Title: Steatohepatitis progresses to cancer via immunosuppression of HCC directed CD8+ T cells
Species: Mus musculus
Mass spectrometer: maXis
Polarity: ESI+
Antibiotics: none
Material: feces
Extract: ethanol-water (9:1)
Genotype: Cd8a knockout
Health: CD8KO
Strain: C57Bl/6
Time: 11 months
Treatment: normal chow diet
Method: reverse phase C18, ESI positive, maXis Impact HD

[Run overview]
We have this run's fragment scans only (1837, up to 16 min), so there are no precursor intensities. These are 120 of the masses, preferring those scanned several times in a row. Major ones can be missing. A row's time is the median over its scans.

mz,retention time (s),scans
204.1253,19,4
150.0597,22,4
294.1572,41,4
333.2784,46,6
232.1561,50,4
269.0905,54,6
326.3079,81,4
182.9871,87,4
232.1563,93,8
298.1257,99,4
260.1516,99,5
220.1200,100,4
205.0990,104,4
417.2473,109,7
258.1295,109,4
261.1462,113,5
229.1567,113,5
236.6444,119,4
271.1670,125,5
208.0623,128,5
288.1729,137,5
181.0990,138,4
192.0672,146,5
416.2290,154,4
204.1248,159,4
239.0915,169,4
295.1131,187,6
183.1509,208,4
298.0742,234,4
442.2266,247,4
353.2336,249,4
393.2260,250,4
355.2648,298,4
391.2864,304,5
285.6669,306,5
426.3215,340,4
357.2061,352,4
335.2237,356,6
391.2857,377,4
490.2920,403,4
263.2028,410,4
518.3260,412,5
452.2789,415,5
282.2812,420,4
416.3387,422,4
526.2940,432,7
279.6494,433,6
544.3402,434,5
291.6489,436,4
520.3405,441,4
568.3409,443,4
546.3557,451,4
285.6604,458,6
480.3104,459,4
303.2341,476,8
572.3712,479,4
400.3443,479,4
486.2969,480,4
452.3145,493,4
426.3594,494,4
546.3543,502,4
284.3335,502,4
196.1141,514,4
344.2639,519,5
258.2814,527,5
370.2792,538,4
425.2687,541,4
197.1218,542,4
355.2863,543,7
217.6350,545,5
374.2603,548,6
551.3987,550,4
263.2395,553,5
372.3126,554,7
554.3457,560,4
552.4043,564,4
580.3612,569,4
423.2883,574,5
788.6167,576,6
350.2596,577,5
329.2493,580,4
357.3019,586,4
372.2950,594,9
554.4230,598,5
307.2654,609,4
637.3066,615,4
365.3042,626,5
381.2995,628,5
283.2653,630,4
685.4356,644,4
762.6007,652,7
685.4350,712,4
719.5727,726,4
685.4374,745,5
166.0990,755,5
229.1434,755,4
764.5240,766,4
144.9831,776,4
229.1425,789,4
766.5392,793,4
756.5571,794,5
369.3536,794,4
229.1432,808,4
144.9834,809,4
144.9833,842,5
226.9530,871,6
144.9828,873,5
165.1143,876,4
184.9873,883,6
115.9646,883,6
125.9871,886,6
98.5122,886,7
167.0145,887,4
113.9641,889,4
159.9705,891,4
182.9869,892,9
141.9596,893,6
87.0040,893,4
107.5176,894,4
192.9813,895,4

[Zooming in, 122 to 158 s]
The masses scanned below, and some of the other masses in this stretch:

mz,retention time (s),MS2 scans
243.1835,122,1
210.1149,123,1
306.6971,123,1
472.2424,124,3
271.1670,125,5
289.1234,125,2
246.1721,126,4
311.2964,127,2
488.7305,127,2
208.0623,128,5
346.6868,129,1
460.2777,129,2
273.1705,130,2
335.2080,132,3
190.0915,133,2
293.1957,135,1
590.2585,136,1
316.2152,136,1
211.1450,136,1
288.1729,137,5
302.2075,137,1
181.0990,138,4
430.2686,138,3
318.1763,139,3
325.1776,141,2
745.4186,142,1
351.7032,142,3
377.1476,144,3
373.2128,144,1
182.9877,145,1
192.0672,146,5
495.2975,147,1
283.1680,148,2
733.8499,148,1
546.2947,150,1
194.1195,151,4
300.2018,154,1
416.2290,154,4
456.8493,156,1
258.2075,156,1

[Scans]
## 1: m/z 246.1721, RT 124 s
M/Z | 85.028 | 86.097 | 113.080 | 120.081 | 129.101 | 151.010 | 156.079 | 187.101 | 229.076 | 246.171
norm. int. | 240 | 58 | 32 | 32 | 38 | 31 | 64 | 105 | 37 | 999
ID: Ion formula probably C12H24NO4+.

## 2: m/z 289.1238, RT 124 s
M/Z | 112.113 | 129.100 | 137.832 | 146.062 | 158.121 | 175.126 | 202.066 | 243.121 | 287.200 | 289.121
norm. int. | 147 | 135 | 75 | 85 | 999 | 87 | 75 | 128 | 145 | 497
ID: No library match. No confident formula. Precursor loses CH2O2 to 243.121. Low-mass fragments fit 112.113 C7H14N+.

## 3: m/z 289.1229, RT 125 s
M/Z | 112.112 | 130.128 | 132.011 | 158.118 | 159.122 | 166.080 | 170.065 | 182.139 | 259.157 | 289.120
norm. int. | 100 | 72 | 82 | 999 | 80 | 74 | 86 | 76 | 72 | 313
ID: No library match. Ranked ion formulas (unconfirmed): C12H21N2O4S+ 0.35. Low-mass fragments fit 112.112 C7H14N+.

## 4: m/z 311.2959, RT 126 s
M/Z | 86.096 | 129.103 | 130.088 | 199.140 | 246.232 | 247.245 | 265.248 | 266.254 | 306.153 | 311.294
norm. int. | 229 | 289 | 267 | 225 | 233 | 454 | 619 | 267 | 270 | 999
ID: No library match. No confident formula. Low-mass fragments fit 86.096 C5H12N+.

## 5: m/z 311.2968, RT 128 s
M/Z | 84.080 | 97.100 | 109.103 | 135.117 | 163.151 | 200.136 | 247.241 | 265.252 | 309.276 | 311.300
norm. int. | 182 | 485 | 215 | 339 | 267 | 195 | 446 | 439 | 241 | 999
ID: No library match. No confident formula. Low-mass fragments fit 109.103 C8H13+, 97.100 C7H13+, 84.080 C5H10N+.

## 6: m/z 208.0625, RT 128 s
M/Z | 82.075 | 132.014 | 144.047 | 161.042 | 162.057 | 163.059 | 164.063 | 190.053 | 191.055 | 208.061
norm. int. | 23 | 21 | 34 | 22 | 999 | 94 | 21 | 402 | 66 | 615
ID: Ion formula probably C10H10NO4+. A better scan would help confirm this. Estimated probability 0.77.
Peak assignments:
  162.057 = C9H8NO2+ (CH2O2 lost)
  190.053 = C10H8NO3+ (H2O lost)
  208.061 = C10H10NO4+ (precursor)

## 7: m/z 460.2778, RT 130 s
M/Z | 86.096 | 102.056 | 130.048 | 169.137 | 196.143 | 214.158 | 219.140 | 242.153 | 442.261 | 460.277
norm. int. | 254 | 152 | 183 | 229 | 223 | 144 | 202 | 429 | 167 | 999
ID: C20H38N5O7+; most likely C20H37N5O7 as [M+H]+. No structure assigned. A better scan would help confirm this. Estimated probability 0.88.
Peak assignments:
  86.096 = C5H12N+
  102.056 = C4H8NO2+
  219.140 = C14H19O2+
  460.277 = C20H38N5O7+ (precursor)

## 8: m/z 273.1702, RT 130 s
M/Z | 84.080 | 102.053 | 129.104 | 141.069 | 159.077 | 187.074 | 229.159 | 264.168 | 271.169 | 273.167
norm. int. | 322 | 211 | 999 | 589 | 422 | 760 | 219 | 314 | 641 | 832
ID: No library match. No confident formula. Low-mass fragments fit 84.080 C5H10N+.

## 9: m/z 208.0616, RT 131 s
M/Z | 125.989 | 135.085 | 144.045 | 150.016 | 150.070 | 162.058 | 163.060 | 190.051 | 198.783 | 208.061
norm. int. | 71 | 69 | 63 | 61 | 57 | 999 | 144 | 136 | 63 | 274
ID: C10H10NO4+; most likely C10H9NO4 as [M+H]+. No structure assigned. A better scan would help confirm this. Estimated probability 0.91.
Peak assignments:
  144.045 = C9H6NO+ (CH2O2 + H2O lost)
  162.058 = C9H8NO2+ (CH2O2 lost)
  190.051 = C10H8NO3+ (H2O lost)
  208.061 = C10H10NO4+ (precursor)

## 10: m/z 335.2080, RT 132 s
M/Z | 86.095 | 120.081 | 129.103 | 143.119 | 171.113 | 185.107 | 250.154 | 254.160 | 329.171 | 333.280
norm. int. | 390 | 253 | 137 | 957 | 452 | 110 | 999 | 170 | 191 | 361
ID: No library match. No confident formula. Low-mass fragments fit 86.095 C5H12N+.

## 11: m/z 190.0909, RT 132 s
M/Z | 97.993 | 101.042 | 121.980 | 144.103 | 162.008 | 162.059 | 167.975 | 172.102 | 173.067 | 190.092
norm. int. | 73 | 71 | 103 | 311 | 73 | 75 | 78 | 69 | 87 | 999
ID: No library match. No confident formula. Precursor loses C2H4 to 162.059.

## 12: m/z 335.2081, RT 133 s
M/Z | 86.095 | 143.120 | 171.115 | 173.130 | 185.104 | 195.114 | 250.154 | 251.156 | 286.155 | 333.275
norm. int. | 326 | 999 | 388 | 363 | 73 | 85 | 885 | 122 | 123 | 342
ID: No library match. Ranked ion formulas (unconfirmed): C17H27N4O3+ 0.14.

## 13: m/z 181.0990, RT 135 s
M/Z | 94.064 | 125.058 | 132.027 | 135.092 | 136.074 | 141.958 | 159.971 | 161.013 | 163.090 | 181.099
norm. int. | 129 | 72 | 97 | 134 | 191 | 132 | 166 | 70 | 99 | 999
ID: Ion formula probably C9H13N2O2+. A better scan would help confirm this.

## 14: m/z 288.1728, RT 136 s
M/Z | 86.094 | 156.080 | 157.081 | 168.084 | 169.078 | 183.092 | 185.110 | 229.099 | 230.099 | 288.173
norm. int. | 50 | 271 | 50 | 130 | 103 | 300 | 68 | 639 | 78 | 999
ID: Ion formula probably C16H22N3O2+. Estimated probability 0.62.
Peak assignments:
  156.080 = C11H10N+ (C5H12N2O2 lost)
  168.084 = C12H10N+ (C4H12N2O2 lost)
  169.078 = C11H9N2+ (C5H13NO2 lost)
  183.092 = C12H11N2+ (C4H11NO2 lost)
  185.110 = C12H13N2+ (C4H9NO2 lost)
  229.099 = C13H13N2O2+ (C3H9N lost)
  288.173 = C16H22N3O2+ (precursor)

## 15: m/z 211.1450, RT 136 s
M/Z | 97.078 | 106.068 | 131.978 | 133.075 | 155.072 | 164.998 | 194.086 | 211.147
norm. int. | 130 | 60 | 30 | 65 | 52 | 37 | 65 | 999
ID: Ion formula probably C11H19N2O2+.

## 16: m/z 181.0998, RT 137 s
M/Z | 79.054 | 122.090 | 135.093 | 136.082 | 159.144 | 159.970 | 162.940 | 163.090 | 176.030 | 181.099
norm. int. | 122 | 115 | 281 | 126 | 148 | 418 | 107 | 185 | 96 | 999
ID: Ion formula probably C9H13N2O2+. A better scan would help confirm this.

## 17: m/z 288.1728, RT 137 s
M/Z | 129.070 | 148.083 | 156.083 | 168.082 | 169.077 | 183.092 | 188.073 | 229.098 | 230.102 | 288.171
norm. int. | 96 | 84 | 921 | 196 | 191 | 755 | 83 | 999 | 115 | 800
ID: Ion formula probably C16H22N3O2+. Estimated probability 0.62.
Peak assignments:
  129.070 = C10H9+ (C6H13N3O2 lost)
  156.083 = C11H10N+ (C5H12N2O2 lost)
  168.082 = C12H10N+ (C4H12N2O2 lost)
  169.077 = C11H9N2+ (C5H13NO2 lost)
  183.092 = C12H11N2+ (C4H11NO2 lost)
  188.073 = C11H10NO2+ (C5H12N2 lost)
  229.098 = C13H13N2O2+ (C3H9N lost)
  288.171 = C16H22N3O2+ (precursor)

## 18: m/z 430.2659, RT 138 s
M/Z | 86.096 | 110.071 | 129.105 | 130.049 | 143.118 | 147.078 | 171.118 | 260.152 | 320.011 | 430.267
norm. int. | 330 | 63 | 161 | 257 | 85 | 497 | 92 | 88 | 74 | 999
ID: Ion formula probably C19H36N5O6+. Another ion of the same compound would help confirm this. Estimated probability 0.73.
Peak assignments:
  86.096 = C5H12N+
  110.071 = C5H8N3+
  143.118 = C7H15N2O+
  147.078 = C5H11N2O3+
  171.118 = C13H15+
  260.152 = C12H22NO5+ (C7H14N4O lost)
  430.267 = C19H36N5O6+ (precursor)

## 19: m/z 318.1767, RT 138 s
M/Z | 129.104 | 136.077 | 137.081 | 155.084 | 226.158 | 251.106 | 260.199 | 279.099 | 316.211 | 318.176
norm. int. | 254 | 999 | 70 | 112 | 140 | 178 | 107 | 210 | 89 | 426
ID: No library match. No confident formula.

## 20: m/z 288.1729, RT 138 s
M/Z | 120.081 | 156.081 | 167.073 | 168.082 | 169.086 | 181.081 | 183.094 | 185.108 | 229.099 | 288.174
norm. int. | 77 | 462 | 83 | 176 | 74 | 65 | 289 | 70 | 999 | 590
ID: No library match. Ranked ion formulas (unconfirmed): C14H27NO3P+ 0.40; C16H22N3O2+ 0.13. Precursor loses C3H9N to 229.099.

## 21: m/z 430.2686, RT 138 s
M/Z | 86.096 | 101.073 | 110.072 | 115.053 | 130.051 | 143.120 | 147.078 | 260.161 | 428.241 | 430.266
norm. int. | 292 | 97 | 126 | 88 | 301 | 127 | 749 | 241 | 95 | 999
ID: Ion formula probably C19H36N5O6+. Another ion of the same compound would help confirm this. Estimated probability 0.77.
Peak assignments:
  86.096 = C5H12N+
  101.073 = C4H9N2O+
  110.072 = C5H8N3+
  130.051 = C5H8NO3+
  143.120 = C7H15N2O+
  147.078 = C5H11N2O3+
  260.161 = C11H22N3O4+ (C8H14N2O2 lost)
  430.266 = C19H36N5O6+ (precursor)

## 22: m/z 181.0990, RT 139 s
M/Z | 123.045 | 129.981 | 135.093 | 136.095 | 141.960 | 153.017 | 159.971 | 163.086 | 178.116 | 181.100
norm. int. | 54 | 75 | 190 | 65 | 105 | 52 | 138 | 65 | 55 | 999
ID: The ion is C9H13N2O2+. A better scan would help confirm this.

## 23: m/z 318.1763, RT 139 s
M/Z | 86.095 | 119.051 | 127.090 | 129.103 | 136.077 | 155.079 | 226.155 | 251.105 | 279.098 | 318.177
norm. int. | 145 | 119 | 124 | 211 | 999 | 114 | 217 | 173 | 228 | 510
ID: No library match. No confident formula. Low-mass fragments fit 86.095 C5H12N+.

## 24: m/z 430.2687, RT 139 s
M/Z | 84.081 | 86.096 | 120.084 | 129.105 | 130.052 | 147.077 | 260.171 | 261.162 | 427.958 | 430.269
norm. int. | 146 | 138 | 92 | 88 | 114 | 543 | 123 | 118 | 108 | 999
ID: Ion formula probably C19H36N5O6+. Another ion of the same compound would help confirm this. Estimated probability 0.84.
Peak assignments:
  84.081 = C5H10N+
  86.096 = C5H12N+
  130.052 = C5H8NO3+
  147.077 = C5H11N2O3+
  260.171 = C10H22N5O3+ (C9H14O3 lost)
  430.269 = C19H36N5O6+ (precursor)

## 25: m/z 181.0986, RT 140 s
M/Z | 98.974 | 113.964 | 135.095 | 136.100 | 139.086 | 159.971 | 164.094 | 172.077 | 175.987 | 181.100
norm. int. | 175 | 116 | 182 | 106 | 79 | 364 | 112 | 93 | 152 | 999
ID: The ion is C9H13N2O2+. A better scan would help confirm this.

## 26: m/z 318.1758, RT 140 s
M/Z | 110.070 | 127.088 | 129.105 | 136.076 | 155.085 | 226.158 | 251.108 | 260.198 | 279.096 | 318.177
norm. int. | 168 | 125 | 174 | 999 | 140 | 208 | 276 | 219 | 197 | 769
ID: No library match. No confident formula. Low-mass fragments fit 129.105 C6H13N2O+.

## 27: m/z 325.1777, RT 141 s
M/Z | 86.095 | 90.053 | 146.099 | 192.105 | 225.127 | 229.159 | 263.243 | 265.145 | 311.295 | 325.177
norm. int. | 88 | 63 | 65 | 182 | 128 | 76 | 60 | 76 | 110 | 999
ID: Ion formula probably C16H25N2O5+. A better scan would help confirm this.

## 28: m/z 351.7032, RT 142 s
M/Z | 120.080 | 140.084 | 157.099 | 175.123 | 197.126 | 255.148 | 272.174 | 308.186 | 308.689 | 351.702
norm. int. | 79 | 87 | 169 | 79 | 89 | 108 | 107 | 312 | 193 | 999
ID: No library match. No confident formula.

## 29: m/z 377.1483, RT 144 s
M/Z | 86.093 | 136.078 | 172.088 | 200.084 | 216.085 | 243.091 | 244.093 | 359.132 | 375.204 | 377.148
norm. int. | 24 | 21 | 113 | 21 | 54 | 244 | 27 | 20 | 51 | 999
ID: Tentatively Riboflavin, Cc1cc2nc3c(=O)[nH]c(=O)nc-3n(CC(O)C(O)C(O)CO)c2cc1C (C17H20N4O6, [M+H]+). Estimated probability 0.56.
Possible structures for C17H20N4O6 [M+H]+ (probability):
  Riboflavin, Cc1cc2nc3c(=O)[nH]c(=O)nc-3n(CC(O)C(O)C(O)CO)c2cc1C: 56%
  Cc1ccc2c(nc3c(=O)[nH]c(=O)nc-3n2CC(O)C(O)C(O)CO)c1C: 9%
  other: 35%
Peak assignments:
  136.078 = C8H10NO+
  172.088 = C10H10N3+
  243.091 = C12H11N4O2+ (C5H10O4 lost)
  377.148 = C17H21N4O6+ (precursor)

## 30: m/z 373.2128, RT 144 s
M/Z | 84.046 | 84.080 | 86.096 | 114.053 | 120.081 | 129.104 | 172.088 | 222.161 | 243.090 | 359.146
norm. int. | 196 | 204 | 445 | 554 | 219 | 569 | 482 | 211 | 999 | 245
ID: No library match. No confident formula. Low-mass fragments fit 86.096 C5H12N+, 84.080 C5H10N+, 84.046 C4H6NO+.

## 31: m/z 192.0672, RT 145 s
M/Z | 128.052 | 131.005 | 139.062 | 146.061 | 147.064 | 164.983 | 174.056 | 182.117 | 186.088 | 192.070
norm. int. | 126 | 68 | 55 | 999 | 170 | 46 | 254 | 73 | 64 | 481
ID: [M+H]+ of C10H9NO3, probably (2-oxo-2,3-dihydro-1H-indol-3-yl)acetic acid, O=C(O)CC1C(O)=Nc2ccccc21. Estimated probability 0.77.
Possible structures for C10H9NO3 [M+H]+ (probability):
  (2-oxo-2,3-dihydro-1H-indol-3-yl)acetic acid, O=C(O)CC1C(O)=Nc2ccccc21: 77%
  4-hydroxy-1,2-dihydroquinoline-2-carboxylic acid, O=C(O)C1C=C(O)c2ccccc2N1: 3%
  other: 20%
Peak assignments:
  128.052 = C9H6N+ (CH2O2 + H2O lost)
  146.061 = C9H8NO+ (CH2O2 lost)
  174.056 = C10H8NO2+ (H2O lost)

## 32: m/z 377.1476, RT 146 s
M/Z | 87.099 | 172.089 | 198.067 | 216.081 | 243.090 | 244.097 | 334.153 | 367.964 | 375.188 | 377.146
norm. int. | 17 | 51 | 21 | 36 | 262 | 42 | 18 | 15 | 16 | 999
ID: Tentatively Riboflavin, Cc1cc2nc3c(=O)[nH]c(=O)nc-3n(CC(O)C(O)C(O)CO)c2cc1C (C17H20N4O6, [M+H]+). Estimated probability 0.68.
Possible structures for C17H20N4O6 [M+H]+ (probability):
  Riboflavin, Cc1cc2nc3c(=O)[nH]c(=O)nc-3n(CC(O)C(O)C(O)CO)c2cc1C: 68%
  Cc1cc2nc(-c3nnco3)c(=O)n(CC(O)C(O)C(O)CO)c2cc1C: 12%
  Cc1cc2nc3[nH]c(=O)n(CC(O)C(O)C(O)CO)c(=O)c3nc2cc1C: 6%
  Cc1cccc2c1nc1c(=O)n(C)c(=O)nc-1n2CC(O)C(O)C(O)CO: 6%
  other: 8%
Peak assignments:
  198.067 = C11H8N3O+ (C6H13NO5 lost)
  216.081 = C16H10N+
  377.146 = C17H21N4O6+ (precursor)

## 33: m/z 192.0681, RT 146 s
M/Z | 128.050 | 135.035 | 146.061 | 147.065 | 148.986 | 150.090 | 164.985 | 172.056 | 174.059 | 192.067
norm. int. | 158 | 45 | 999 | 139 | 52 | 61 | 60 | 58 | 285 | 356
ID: C10H10NO3+; most likely C10H9NO3 as [M+H]+. No structure assigned. A better scan would help confirm this. Estimated probability 0.90.
Possible structures for C10H9NO3 [M+H]+ (probability):
  (2-oxo-2,3-dihydro-1H-indol-3-yl)acetic acid, O=C(O)CC1C(O)=Nc2ccccc21: 35%
  other: 65%
Peak assignments:
  128.050 = C9H6N+ (CH2O2 + H2O lost)
  146.061 = C9H8NO+ (CH2O2 lost)
  192.067 = C10H10NO3+ (precursor)

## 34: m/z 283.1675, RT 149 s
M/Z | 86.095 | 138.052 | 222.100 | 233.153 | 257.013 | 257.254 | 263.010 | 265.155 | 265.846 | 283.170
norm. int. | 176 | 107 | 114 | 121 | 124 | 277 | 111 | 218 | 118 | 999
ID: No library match. No confident formula. Precursor loses H2O to 265.155.

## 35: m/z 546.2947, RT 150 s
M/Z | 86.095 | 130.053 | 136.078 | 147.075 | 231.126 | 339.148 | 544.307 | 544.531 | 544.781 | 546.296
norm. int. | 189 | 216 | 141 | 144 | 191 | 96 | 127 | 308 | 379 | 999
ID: Ion formula probably C30H41N3NaO5+. Another ion of the same compound would help confirm this. Estimated probability 0.83.
Peak assignments:
  86.095 = C5H12N+
  136.078 = C8H10NO+
  231.126 = C11H19O5+
  339.148 = C21H20N2NaO+
  546.296 = C30H41N3NaO5+ (precursor)

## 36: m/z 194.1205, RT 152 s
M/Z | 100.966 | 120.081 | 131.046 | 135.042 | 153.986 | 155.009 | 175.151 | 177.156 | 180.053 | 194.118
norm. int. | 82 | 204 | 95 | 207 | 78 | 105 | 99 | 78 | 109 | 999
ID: The ion is C11H16NO2+. A better scan would help confirm this.

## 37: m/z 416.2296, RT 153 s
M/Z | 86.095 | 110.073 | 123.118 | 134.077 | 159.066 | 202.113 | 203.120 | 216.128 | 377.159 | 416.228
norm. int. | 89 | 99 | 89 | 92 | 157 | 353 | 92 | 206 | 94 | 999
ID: Ion formula probably C20H34NO8+. A better scan would help confirm this.

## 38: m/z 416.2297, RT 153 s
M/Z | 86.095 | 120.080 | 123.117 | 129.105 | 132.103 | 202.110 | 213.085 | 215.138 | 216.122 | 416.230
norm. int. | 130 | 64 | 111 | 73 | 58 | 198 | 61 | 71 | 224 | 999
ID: C20H34NO8+; most likely C20H33NO8 as [M+H]+. No structure assigned. A better scan would help confirm this. Estimated probability 0.84.
Peak assignments:
  86.095 = C5H12N+
  120.080 = C8H10N+
  123.117 = C9H15+
  132.103 = C6H14NO2+
  202.110 = C9H16NO4+
  216.122 = C10H18NO4+
  416.230 = C20H34NO8+ (precursor)

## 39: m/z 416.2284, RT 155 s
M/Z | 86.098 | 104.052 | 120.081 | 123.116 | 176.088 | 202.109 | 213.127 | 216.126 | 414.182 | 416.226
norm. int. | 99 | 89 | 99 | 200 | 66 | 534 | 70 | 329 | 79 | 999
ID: C20H34NO8+; most likely C20H33NO8 as [M+H]+. No structure assigned. A better scan would help confirm this. Estimated probability 0.82.
Peak assignments:
  86.098 = C5H12N+
  120.081 = C8H10N+
  123.116 = C9H15+
  202.109 = C9H16NO4+
  213.127 = C15H17O+
  216.126 = C10H18NO4+
  416.226 = C20H34NO8+ (precursor)

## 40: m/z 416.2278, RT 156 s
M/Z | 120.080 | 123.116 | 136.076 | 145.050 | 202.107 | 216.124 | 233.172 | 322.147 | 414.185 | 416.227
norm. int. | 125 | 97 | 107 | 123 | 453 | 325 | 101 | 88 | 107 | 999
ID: C20H34NO8+; most likely C20H33NO8 as [M+H]+. No structure assigned. A better scan would help confirm this. Estimated probability 0.79.
Peak assignments:
  120.080 = C8H10N+
  123.116 = C9H15+
  136.076 = C8H10NO+
  145.050 = C6H9O4+
  202.107 = C9H16NO4+
  216.124 = C10H18NO4+
  416.227 = C20H34NO8+ (precursor)

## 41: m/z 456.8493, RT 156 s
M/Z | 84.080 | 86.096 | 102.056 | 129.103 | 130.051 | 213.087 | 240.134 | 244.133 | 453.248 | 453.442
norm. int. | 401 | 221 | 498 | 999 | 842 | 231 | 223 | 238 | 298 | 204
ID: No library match. No confident formula. Low-mass fragments fit 102.056 C4H8NO2+, 86.096 C5H12N+, 84.080 C5H10N+.

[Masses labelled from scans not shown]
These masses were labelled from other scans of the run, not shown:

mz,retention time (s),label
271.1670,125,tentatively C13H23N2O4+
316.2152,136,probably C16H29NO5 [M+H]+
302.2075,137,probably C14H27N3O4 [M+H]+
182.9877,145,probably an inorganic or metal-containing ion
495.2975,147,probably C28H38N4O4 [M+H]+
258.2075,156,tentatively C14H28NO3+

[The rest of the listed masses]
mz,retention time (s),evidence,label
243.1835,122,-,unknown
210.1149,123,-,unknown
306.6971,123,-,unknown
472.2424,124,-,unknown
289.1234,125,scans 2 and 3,unknown
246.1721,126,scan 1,tentatively C12H24NO4+
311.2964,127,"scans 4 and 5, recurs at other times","unknown (perhaps background, or a peak's tail)"
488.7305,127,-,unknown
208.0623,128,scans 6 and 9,probably C10H9NO4 [M+H]+
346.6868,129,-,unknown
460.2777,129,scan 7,probably C20H37N5O7 [M+H]+
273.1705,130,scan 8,unknown
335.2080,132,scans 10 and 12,unknown
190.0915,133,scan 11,unknown
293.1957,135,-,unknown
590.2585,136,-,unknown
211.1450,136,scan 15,tentatively C11H19N2O2+
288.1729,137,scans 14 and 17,tentatively C16H22N3O2+
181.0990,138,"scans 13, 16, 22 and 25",tentatively C9H13N2O2+
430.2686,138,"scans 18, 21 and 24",tentatively C19H36N5O6+
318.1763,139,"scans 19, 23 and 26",unknown
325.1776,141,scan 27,tentatively C16H25N2O5+
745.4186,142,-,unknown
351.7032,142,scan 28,unknown
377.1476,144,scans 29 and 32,"tentatively Riboflavin, C17H20N4O6 [M+H]+"
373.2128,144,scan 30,unknown
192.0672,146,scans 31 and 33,"likely (2-oxo-2,3-dihydro-1H-indol-3-yl)acetic acid, C10H9NO3 [M+H]+"
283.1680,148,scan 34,unknown
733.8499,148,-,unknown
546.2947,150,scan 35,tentatively C30H41N3NaO5+
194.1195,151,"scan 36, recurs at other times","probably C11H16NO2+ (perhaps background, or a peak's tail)"
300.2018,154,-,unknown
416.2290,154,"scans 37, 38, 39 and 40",probably C20H33NO8 [M+H]+
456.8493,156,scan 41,unknown